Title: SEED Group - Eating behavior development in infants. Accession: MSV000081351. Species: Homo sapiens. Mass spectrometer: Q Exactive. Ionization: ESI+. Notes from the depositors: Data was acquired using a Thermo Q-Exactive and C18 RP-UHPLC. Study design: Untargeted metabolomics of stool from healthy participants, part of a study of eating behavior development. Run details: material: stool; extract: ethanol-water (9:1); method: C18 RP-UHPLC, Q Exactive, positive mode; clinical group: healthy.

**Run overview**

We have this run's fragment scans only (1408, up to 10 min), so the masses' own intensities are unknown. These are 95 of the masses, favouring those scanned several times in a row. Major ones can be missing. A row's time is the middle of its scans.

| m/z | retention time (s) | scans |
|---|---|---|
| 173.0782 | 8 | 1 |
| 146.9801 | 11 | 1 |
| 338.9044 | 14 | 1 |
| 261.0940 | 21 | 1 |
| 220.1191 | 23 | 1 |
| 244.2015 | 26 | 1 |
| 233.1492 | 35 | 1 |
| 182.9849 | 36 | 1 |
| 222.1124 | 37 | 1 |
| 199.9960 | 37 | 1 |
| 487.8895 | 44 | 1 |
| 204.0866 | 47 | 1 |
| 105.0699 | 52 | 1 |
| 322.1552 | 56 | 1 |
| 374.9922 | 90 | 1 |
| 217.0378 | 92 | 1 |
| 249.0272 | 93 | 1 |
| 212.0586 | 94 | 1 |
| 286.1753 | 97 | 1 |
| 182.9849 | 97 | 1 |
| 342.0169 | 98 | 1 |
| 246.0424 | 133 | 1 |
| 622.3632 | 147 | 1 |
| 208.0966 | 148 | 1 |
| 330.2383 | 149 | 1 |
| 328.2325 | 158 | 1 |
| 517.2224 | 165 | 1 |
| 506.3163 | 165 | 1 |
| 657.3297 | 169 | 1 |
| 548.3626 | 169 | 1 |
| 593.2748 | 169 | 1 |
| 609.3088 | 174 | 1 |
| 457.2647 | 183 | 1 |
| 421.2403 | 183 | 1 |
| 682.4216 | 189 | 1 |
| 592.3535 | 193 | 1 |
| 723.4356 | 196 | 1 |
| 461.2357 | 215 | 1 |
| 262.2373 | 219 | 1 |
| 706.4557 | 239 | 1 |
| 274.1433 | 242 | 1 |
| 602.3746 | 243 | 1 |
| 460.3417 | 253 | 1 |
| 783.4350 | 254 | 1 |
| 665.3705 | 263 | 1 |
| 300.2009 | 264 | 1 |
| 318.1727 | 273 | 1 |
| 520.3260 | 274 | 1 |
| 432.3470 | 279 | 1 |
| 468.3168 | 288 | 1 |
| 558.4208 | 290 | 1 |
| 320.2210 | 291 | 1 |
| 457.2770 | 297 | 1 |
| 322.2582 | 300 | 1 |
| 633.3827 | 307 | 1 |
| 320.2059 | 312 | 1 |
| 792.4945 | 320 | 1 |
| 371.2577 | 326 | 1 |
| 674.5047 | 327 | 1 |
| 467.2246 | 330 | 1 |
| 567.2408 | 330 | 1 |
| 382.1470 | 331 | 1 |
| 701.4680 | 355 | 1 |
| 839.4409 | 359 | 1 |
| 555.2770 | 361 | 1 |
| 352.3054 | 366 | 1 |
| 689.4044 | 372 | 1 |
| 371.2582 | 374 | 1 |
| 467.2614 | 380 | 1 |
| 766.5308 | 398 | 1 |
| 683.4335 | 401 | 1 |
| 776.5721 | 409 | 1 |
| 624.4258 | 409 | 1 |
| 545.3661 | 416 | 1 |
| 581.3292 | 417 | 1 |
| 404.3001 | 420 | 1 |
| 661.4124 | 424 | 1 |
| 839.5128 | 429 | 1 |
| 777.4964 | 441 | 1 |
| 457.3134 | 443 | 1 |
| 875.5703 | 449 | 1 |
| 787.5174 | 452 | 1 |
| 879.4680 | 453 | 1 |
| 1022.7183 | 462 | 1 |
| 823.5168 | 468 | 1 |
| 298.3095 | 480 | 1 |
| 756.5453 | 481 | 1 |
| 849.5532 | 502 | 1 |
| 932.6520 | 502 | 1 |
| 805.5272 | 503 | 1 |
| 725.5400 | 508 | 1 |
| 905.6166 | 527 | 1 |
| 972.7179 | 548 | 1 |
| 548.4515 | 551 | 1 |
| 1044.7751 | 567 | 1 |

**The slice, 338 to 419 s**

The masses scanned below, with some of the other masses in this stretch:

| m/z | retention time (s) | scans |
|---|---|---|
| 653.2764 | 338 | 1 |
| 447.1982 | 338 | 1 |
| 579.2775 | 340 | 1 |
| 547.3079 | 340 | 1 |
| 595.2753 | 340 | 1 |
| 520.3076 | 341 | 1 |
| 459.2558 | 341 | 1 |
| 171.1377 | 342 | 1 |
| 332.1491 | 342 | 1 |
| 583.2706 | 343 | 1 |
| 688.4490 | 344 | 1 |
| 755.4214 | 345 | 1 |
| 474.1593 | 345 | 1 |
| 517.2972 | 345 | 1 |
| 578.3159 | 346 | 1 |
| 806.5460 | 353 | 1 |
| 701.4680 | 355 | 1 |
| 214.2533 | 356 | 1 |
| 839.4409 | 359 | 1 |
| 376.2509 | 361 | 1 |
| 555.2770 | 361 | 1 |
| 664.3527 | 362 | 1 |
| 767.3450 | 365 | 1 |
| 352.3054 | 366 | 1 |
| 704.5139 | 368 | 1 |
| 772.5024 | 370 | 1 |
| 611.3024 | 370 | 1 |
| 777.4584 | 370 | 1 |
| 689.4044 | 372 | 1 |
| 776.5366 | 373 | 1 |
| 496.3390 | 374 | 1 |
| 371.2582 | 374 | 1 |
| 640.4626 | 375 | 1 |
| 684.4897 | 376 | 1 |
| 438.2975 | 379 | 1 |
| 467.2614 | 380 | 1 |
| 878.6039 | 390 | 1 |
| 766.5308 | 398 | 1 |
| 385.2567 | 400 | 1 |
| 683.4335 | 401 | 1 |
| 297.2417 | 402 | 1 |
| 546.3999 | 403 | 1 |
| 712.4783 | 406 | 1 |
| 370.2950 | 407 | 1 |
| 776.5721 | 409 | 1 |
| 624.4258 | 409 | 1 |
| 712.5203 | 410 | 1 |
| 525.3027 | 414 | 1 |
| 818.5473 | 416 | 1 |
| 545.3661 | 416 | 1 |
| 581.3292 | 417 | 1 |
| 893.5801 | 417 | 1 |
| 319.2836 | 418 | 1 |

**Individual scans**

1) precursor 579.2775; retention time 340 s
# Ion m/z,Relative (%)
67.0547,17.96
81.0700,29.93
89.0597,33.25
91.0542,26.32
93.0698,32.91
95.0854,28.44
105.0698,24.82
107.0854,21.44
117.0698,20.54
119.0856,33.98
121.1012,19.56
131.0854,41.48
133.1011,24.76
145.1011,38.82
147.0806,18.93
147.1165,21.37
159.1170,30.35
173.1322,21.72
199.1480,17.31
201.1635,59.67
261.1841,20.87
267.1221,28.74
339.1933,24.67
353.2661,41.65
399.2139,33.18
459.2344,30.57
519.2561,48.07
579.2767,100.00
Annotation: Best ion formula, uncertain: C28H44NaO11+. Estimated probability 0.59.
Annotated peaks: 67.0547 C5H7+; 81.0700 C6H9+; 89.0597 C4H9O2+; 91.0542 C7H7+; 93.0698 C7H9+; 95.0854 C7H11+; 105.0698 C8H9+; 107.0854 C8H11+; 117.0698 C9H9+; 119.0856 C9H11+; 121.1012 C9H13+; 131.0854 C10H11+; 145.1011 C11H13+; 147.0806 C10H11O+; 147.1165 C11H15+; 159.1170 C12H15+; 173.1322 C13H17+; 199.1480 C15H19+; 201.1635 C15H21+; 261.1841 C17H25O2+; 267.1221 C14H19O5+; 339.1933 C20H28NaO3+; 353.2661 C19H38NaO4+; 399.2139 C22H32NaO5+; 459.2344 C24H36NaO7+; 519.2561 C26H40NaO9+; 579.2767 precursor

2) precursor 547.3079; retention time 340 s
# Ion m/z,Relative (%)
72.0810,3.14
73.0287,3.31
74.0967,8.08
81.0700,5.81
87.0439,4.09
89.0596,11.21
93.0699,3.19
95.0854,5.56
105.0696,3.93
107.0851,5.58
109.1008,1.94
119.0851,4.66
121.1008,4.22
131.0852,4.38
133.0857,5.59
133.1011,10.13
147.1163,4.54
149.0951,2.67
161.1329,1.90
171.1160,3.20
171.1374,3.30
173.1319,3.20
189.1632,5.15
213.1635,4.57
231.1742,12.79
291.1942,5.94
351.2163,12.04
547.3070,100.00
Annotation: Best ion formula, uncertain: C25H48NaO11+. Another ion of the same compound would help confirm this. Estimated probability 0.69.
Annotated peaks: 73.0287 C3H5O2+; 81.0700 C6H9+; 87.0439 C4H7O2+; 89.0596 C4H9O2+; 93.0699 C7H9+; 95.0854 C7H11+; 105.0696 C8H9+; 107.0851 C8H11+; 109.1008 C8H13+; 119.0851 C9H11+; 121.1008 C9H13+; 131.0852 C10H11+; 147.1163 C11H15+; 149.0951 C10H13O+; 161.1329 C12H17+; 171.1160 C13H15+; 171.1374 C10H19O2+; 173.1319 C13H17+; 189.1632 C14H21+; 213.1635 C16H21+; 231.1742 C16H23O+; 547.3070 precursor

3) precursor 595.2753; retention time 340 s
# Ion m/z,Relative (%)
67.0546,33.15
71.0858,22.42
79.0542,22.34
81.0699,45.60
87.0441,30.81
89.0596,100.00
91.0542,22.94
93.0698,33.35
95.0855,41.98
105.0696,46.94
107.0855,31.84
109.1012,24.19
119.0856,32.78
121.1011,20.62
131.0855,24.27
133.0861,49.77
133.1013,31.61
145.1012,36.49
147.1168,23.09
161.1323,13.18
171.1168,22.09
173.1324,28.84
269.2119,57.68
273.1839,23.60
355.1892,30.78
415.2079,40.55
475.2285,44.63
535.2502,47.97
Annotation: Fragments with one fitting formula: 173.1324 C13H17+, 171.1168 C13H15+, 161.1323 C12H17+, 147.1168 C11H15+, 145.1012 C11H13+, 131.0855 C10H11+, 121.1011 C9H13+, 119.0856 C9H11+, 109.1012 C8H13+, 107.0855 C8H11+, 105.0696 C8H9+, 95.0855 C7H11+, 93.0698 C7H9+, 91.0542 C7H7+, 89.0596 C4H9O2+, 87.0441 C4H7O2+, 81.0699 C6H9+, 79.0542 C6H7+, 71.0858 C5H11+, 67.0546 C5H7+. Often a marker: 91.0542 (benzyl or tropylium), 89.0596 (polyethylene glycol unit); isomers are possible.

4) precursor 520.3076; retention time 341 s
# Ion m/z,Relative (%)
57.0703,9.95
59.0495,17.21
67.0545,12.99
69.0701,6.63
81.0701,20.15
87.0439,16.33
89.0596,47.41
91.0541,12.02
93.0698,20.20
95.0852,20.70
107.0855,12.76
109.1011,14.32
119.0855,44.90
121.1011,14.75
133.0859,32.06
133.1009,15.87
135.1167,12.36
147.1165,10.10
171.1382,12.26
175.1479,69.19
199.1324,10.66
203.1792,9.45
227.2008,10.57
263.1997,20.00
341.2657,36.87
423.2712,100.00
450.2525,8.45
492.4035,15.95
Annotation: Best ion formula, uncertain: C23H47NNaO10+. Another ion of the same compound would help confirm this. Estimated probability 0.76.
Annotated peaks: 57.0703 C4H9+; 59.0495 C3H7O+; 67.0545 C5H7+; 69.0701 C5H9+; 81.0701 C6H9+; 87.0439 C4H7O2+; 89.0596 C4H9O2+; 91.0541 C7H7+; 93.0698 C7H9+; 95.0852 C7H11+; 107.0855 C8H11+; 109.1011 C8H13+; 119.0855 C9H11+; 121.1011 C9H13+; 135.1167 C10H15+; 147.1165 C11H15+; 171.1382 C10H19O2+; 175.1479 C13H19+; 199.1324 C11H19O3+; 203.1792 C15H23+; 227.2008 C14H27O2+; 263.1997 C17H27O2+; 341.2657 C18H38NaO4+

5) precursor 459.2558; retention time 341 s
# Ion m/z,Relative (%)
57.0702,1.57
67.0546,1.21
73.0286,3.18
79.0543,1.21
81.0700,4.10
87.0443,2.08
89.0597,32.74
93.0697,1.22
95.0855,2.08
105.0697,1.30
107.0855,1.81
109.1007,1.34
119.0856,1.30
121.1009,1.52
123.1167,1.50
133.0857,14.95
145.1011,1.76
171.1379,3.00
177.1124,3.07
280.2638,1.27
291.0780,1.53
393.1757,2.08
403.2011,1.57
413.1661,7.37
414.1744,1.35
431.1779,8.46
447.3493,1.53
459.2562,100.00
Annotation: C21H40NaO9+; most likely C21H40O9 as [M+Na]+. No structure assigned. Another ion of the same compound would help confirm this. Estimated probability 0.88.
Annotated peaks: 57.0702 C4H9+; 73.0286 C3H5O2+; 81.0700 C6H9+; 87.0443 C4H7O2+; 89.0597 C4H9O2+; 95.0855 C7H11+; 107.0855 C8H11+; 109.1007 C8H13+; 121.1009 C9H13+; 123.1167 C9H15+; 145.1011 C11H13+; 171.1379 C10H19O2+; 177.1124 C8H17O4+; 459.2562 precursor

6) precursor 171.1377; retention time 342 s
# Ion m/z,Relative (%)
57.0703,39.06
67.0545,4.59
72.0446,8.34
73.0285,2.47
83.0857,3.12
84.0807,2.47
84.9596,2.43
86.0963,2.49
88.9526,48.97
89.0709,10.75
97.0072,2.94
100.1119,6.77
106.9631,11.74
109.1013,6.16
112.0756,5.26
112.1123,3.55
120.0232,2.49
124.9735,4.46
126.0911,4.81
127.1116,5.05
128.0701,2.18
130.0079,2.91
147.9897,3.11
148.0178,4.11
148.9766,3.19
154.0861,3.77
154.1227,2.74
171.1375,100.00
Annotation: Ion formula C10H19O2+; adduct and structure open.

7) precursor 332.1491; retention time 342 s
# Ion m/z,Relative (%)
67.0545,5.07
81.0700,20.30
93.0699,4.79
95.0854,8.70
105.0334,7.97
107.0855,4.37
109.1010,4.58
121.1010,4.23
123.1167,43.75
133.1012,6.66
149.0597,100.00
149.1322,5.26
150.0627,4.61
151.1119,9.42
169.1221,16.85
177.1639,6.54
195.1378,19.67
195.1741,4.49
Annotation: [M+NH4]+ of C18H18O5, probably Diethylene glycol dibenzoate, O=C(OCCOCCOC(=O)c1ccccc1)c1ccccc1. Estimated probability 0.88.
Ranked candidates for C18H18O5 [M+NH4]+: Diethylene glycol dibenzoate, O=C(OCCOCCOC(=O)c1ccccc1)c1ccccc1 0.88; not listed 0.12
Annotated peaks: 67.0545 C5H7+; 81.0700 C6H9+; 93.0699 C7H9+; 95.0854 C7H11+; 105.0334 C7H5O+ benzoyl; 107.0855 C8H11+; 109.1010 C8H13+; 121.1010 C9H13+; 123.1167 C9H15+; 149.0597 C9H9O2+ (*CCOC(=O)c1ccccc1); 149.1322 C11H17+; 151.1119 C10H15O+; 169.1221 C10H17O2+; 195.1378 C12H19O2+

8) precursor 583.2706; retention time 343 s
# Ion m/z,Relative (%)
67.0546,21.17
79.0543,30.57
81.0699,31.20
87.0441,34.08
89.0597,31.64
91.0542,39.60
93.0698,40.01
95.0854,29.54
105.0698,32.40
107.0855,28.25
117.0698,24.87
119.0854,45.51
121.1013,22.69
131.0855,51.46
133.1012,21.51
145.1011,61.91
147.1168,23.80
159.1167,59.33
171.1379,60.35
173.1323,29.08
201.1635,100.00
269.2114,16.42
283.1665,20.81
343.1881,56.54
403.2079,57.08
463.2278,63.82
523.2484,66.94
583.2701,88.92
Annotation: C27H44NaO12+; most likely C27H44O12 as [M+Na]+. No structure assigned. Another ion of the same compound would help confirm this. Estimated probability 0.76.
Annotated peaks: 67.0546 C5H7+; 79.0543 C6H7+; 81.0699 C6H9+; 87.0441 C4H7O2+; 89.0597 C4H9O2+; 91.0542 C7H7+; 93.0698 C7H9+; 95.0854 C7H11+; 105.0698 C8H9+; 107.0855 C8H11+; 117.0698 C9H9+; 119.0854 C9H11+; 121.1013 C9H13+; 131.0855 C10H11+; 145.1011 C11H13+; 147.1168 C11H15+; 159.1167 C12H15+; 171.1379 C10H19O2+; 173.1323 C13H17+; 201.1635 C15H21+; 269.2114 C16H29O3+; 283.1665 C17H24NaO2+; 343.1881 C19H28NaO4+; 403.2079 C21H32NaO6+; 583.2701 precursor

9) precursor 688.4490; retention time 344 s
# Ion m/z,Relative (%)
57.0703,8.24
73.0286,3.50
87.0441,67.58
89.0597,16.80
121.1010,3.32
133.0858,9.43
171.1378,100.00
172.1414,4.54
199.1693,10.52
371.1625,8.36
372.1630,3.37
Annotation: Fragments with one fitting formula: 171.1378 C10H19O2+, 89.0597 C4H9O2+, 87.0441 C4H7O2+, 57.0703 C4H9+. Often a marker: 89.0597 (polyethylene glycol unit); isomers are possible.

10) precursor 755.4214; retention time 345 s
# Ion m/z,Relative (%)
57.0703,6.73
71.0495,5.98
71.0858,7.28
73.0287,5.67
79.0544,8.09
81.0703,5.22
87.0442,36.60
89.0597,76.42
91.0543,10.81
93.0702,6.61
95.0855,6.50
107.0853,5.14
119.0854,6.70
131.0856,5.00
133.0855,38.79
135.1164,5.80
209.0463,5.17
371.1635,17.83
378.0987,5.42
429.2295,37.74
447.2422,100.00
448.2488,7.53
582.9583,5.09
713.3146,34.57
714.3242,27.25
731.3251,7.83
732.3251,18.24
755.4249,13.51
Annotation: Fragments with one fitting formula: 135.1164 C10H15+, 119.0854 C9H11+, 107.0853 C8H11+, 95.0855 C7H11+, 93.0702 C7H9+, 91.0543 C7H7+, 89.0597 C4H9O2+, 87.0442 C4H7O2+, 81.0703 C6H9+, 79.0544 C6H7+, 73.0287 C3H5O2+, 71.0858 C5H11+, 71.0495 C4H7O+, 57.0703 C4H9+. Often a marker: 89.0597 (polyethylene glycol unit); isomers are possible.

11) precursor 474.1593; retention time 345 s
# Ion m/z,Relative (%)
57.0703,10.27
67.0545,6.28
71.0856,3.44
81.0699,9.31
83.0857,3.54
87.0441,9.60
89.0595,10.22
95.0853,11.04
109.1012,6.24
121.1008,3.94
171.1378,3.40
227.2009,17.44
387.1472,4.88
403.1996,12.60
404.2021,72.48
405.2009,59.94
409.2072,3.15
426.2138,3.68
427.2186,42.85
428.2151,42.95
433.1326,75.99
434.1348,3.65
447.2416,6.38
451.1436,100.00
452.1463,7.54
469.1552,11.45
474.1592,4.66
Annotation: Fragments with one fitting formula: 109.1012 C8H13+, 95.0853 C7H11+, 89.0595 C4H9O2+, 87.0441 C4H7O2+, 81.0699 C6H9+, 67.0545 C5H7+, 57.0703 C4H9+.

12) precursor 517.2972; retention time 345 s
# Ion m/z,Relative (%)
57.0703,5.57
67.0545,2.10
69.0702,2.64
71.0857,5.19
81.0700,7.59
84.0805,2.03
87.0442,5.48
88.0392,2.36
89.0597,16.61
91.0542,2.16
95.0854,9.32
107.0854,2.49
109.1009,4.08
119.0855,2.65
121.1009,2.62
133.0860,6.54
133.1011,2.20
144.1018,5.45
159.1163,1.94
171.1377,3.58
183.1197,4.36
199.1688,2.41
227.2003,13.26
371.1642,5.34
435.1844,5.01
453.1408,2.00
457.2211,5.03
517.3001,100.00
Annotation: Fragments with one fitting formula: 159.1163 C12H15+, 144.1018 C7H14NO2+, 121.1009 C9H13+, 119.0855 C9H11+, 109.1009 C8H13+, 107.0854 C8H11+, 95.0854 C7H11+, 91.0542 C7H7+, 89.0597 C4H9O2+, 88.0392 C3H6NO2+, 87.0442 C4H7O2+, 84.0805 C5H10N+, 81.0700 C6H9+, 71.0857 C5H11+, 69.0702 C5H9+, 67.0545 C5H7+, 57.0703 C4H9+. Often a marker: 89.0597 (polyethylene glycol unit); isomers are possible.

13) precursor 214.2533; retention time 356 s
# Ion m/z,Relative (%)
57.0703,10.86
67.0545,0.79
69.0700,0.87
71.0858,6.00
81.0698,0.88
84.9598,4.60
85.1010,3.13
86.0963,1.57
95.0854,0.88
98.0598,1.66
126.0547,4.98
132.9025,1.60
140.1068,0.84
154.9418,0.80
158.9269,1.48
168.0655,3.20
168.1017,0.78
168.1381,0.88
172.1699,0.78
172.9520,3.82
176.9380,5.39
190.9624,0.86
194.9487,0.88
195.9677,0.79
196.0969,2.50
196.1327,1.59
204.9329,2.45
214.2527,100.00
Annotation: Best ion formula, uncertain: C14H32N+.

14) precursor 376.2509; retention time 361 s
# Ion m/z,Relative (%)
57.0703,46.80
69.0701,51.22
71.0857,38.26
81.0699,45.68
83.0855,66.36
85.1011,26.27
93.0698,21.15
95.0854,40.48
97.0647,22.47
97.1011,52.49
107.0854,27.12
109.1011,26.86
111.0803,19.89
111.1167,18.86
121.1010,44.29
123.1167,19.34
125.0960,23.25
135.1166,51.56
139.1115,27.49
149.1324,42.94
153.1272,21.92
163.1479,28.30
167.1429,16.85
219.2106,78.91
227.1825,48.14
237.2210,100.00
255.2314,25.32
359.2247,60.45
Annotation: C19H38NO4S+; most likely C19H37NO4S as [M+H]+. No structure assigned. Estimated probability 0.93.
Annotated peaks: 57.0703 C4H9+; 69.0701 C5H9+; 71.0857 C5H11+; 81.0699 C6H9+; 83.0855 C6H11+; 85.1011 C6H13+; 93.0698 C7H9+; 95.0854 C7H11+; 97.0647 C6H9O+; 97.1011 C7H13+; 107.0854 C8H11+; 109.1011 C8H13+; 111.0803 C7H11O+; 111.1167 C8H15+; 121.1010 C9H13+; 123.1167 C9H15+; 125.0960 C8H13O+; 135.1166 C10H15+; 139.1115 C9H15O+; 149.1324 C11H17+; 153.1272 C10H17O+; 163.1479 C12H19+; 167.1429 C11H19O+; 219.2106 C16H27+; 227.1825 C14H27S+; 237.2210 C16H29O+; 255.2314 C16H31O2+; 359.2247 C19H35O4S+

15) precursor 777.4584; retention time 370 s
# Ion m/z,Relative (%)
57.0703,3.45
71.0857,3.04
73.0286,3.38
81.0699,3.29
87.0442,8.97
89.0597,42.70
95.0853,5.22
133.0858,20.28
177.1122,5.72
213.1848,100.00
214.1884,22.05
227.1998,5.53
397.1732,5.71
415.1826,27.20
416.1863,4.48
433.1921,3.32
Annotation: Fragments with one fitting formula: 95.0853 C7H11+, 89.0597 C4H9O2+, 87.0442 C4H7O2+. Often a marker: 89.0597 (polyethylene glycol unit); isomers are possible.

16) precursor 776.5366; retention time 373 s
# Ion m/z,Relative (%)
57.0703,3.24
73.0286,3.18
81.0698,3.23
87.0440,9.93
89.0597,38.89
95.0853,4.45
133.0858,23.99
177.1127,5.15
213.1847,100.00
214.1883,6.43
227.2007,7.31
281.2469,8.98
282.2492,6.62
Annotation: Fragments with one fitting formula: 89.0597 C4H9O2+, 87.0440 C4H7O2+. Often a marker: 89.0597 (polyethylene glycol unit); isomers are possible.

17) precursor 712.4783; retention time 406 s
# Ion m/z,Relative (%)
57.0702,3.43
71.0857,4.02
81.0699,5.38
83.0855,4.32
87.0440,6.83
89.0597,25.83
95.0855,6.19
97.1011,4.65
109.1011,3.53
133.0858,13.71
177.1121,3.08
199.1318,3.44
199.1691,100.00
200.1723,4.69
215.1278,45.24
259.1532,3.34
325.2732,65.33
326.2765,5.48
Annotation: Best ion formula, uncertain: C35H70NO13+. Estimated probability 0.68.
Ranked candidates for C35H66O13 [M+NH4]+: CCCCCCCCCC(=O)OCCOCCOCCOCCOCCOCCOCCOCCOC(=O)CCCCCCCC(=O)O (in silico) 0.14; C=CC(=O)OCCOCCOCCOCCOCCOCCOCCOCCOCCOCCOC(=O)CCCCCCCCCCC 0.03; not listed 0.83
Annotated peaks: 71.0857 C5H11+; 81.0699 C6H9+; 83.0855 C6H11+; 87.0440 C4H7O2+; 89.0597 C4H9O2+; 95.0855 C7H11+; 97.1011 C7H13+; 199.1691 C12H23O2+; 215.1278 C11H19O4+; 325.2732 C20H37O3+

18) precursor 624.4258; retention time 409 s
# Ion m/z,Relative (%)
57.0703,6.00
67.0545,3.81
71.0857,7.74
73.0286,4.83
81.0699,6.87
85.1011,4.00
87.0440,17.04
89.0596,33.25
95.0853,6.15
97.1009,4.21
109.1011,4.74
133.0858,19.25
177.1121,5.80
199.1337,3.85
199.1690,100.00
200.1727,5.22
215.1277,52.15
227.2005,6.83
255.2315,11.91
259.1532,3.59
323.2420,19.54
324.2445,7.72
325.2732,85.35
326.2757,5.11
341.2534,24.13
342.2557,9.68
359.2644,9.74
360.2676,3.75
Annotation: Fragments with one fitting formula: 95.0853 C7H11+, 89.0596 C4H9O2+, 87.0440 C4H7O2+, 81.0699 C6H9+, 71.0857 C5H11+, 57.0703 C4H9+. Often a marker: 89.0596 (polyethylene glycol unit); isomers are possible.

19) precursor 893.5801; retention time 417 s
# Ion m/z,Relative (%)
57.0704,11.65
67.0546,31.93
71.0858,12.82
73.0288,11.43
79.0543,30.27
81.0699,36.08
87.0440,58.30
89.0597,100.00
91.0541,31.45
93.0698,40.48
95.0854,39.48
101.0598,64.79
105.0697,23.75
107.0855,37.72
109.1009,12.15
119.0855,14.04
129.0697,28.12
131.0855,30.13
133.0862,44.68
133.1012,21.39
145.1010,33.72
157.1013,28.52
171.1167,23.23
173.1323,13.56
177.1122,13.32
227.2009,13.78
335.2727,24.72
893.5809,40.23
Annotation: Fragments with one fitting formula: 173.1323 C13H17+, 171.1167 C13H15+, 157.1013 C12H13+, 145.1010 C11H13+, 131.0855 C10H11+, 129.0697 C10H9+, 119.0855 C9H11+, 109.1009 C8H13+, 107.0855 C8H11+, 105.0697 C8H9+, 101.0598 C5H9O2+, 95.0854 C7H11+, 93.0698 C7H9+, 91.0541 C7H7+, 89.0597 C4H9O2+, 87.0440 C4H7O2+, 81.0699 C6H9+, 79.0543 C6H7+, 73.0288 C3H5O2+, 71.0858 C5H11+, 67.0546 C5H7+, 57.0704 C4H9+. Often a marker: 91.0541 (benzyl or tropylium), 89.0597 (polyethylene glycol unit); isomers are possible.

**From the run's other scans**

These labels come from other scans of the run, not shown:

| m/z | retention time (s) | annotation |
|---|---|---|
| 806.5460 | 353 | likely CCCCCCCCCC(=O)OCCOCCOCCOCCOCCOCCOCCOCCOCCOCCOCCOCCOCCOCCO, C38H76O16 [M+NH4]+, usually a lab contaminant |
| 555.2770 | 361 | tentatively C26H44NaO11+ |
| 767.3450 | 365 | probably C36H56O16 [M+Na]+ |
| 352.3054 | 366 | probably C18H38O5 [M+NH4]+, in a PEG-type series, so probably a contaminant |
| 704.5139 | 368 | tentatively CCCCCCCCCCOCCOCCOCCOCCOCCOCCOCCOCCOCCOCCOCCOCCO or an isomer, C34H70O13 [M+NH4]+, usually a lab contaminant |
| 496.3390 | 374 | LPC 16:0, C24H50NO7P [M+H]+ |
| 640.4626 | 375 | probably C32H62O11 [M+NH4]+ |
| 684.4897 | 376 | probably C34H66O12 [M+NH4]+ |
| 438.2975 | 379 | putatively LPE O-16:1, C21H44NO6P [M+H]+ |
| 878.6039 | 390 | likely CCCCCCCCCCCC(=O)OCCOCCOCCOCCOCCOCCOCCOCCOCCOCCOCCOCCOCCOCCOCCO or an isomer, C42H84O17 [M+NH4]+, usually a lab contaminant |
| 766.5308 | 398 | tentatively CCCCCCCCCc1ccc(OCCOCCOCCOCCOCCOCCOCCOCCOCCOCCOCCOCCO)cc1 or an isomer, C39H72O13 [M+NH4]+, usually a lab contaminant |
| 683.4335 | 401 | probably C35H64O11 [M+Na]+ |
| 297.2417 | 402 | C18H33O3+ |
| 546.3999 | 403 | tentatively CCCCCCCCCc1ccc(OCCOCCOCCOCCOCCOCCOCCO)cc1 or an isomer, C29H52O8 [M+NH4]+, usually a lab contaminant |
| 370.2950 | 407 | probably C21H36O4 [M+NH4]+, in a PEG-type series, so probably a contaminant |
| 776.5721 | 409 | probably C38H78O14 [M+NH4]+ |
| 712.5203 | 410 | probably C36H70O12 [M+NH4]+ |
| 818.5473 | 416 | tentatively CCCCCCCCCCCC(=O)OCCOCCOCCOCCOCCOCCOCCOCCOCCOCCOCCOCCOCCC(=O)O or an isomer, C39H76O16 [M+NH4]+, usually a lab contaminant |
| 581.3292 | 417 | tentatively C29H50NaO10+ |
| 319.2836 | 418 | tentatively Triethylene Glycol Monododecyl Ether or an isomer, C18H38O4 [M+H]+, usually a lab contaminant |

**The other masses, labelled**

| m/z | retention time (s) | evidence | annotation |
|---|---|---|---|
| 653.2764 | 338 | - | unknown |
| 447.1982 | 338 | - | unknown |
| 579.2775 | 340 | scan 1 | tentatively C28H44NaO11+ |
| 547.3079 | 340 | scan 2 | tentatively C25H48NaO11+ |
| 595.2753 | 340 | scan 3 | unknown |
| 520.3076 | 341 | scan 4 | tentatively C23H47NNaO10+ |
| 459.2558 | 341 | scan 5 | probably C21H40O9 [M+Na]+ |
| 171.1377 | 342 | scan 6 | probably C10H19O2+ |
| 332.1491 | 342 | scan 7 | likely Diethylene glycol dibenzoate, C18H18O5 [M+NH4]+, usually a lab contaminant |
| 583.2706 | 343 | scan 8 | probably C27H44O12 [M+Na]+ |
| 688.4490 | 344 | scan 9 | unknown |
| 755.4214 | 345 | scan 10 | unknown |
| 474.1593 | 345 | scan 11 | unknown |
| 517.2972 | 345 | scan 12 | unknown |
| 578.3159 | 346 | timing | probably [M+NH4]+ of the molecule that gives 583.2706 (C27H44O12) |
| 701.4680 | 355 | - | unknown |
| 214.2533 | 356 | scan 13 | tentatively C14H32N+ |
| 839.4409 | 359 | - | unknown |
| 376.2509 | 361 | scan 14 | probably C19H37NO4S [M+H]+ |
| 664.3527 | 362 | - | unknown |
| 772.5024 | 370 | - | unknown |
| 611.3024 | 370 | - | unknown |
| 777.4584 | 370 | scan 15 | unknown |
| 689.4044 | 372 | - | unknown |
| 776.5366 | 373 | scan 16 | unknown |
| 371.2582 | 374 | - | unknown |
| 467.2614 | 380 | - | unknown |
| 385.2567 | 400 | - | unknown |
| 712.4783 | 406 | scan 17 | tentatively C35H70NO13+ |
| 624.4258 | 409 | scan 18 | unknown |
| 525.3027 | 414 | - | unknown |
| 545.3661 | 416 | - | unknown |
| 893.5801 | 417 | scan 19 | unknown |

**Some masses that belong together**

- At 343 s, 2 masses probably come from one molecule, C27H44O12: 583.2706 [M+Na]+ and 578.3159 [M+NH4]+.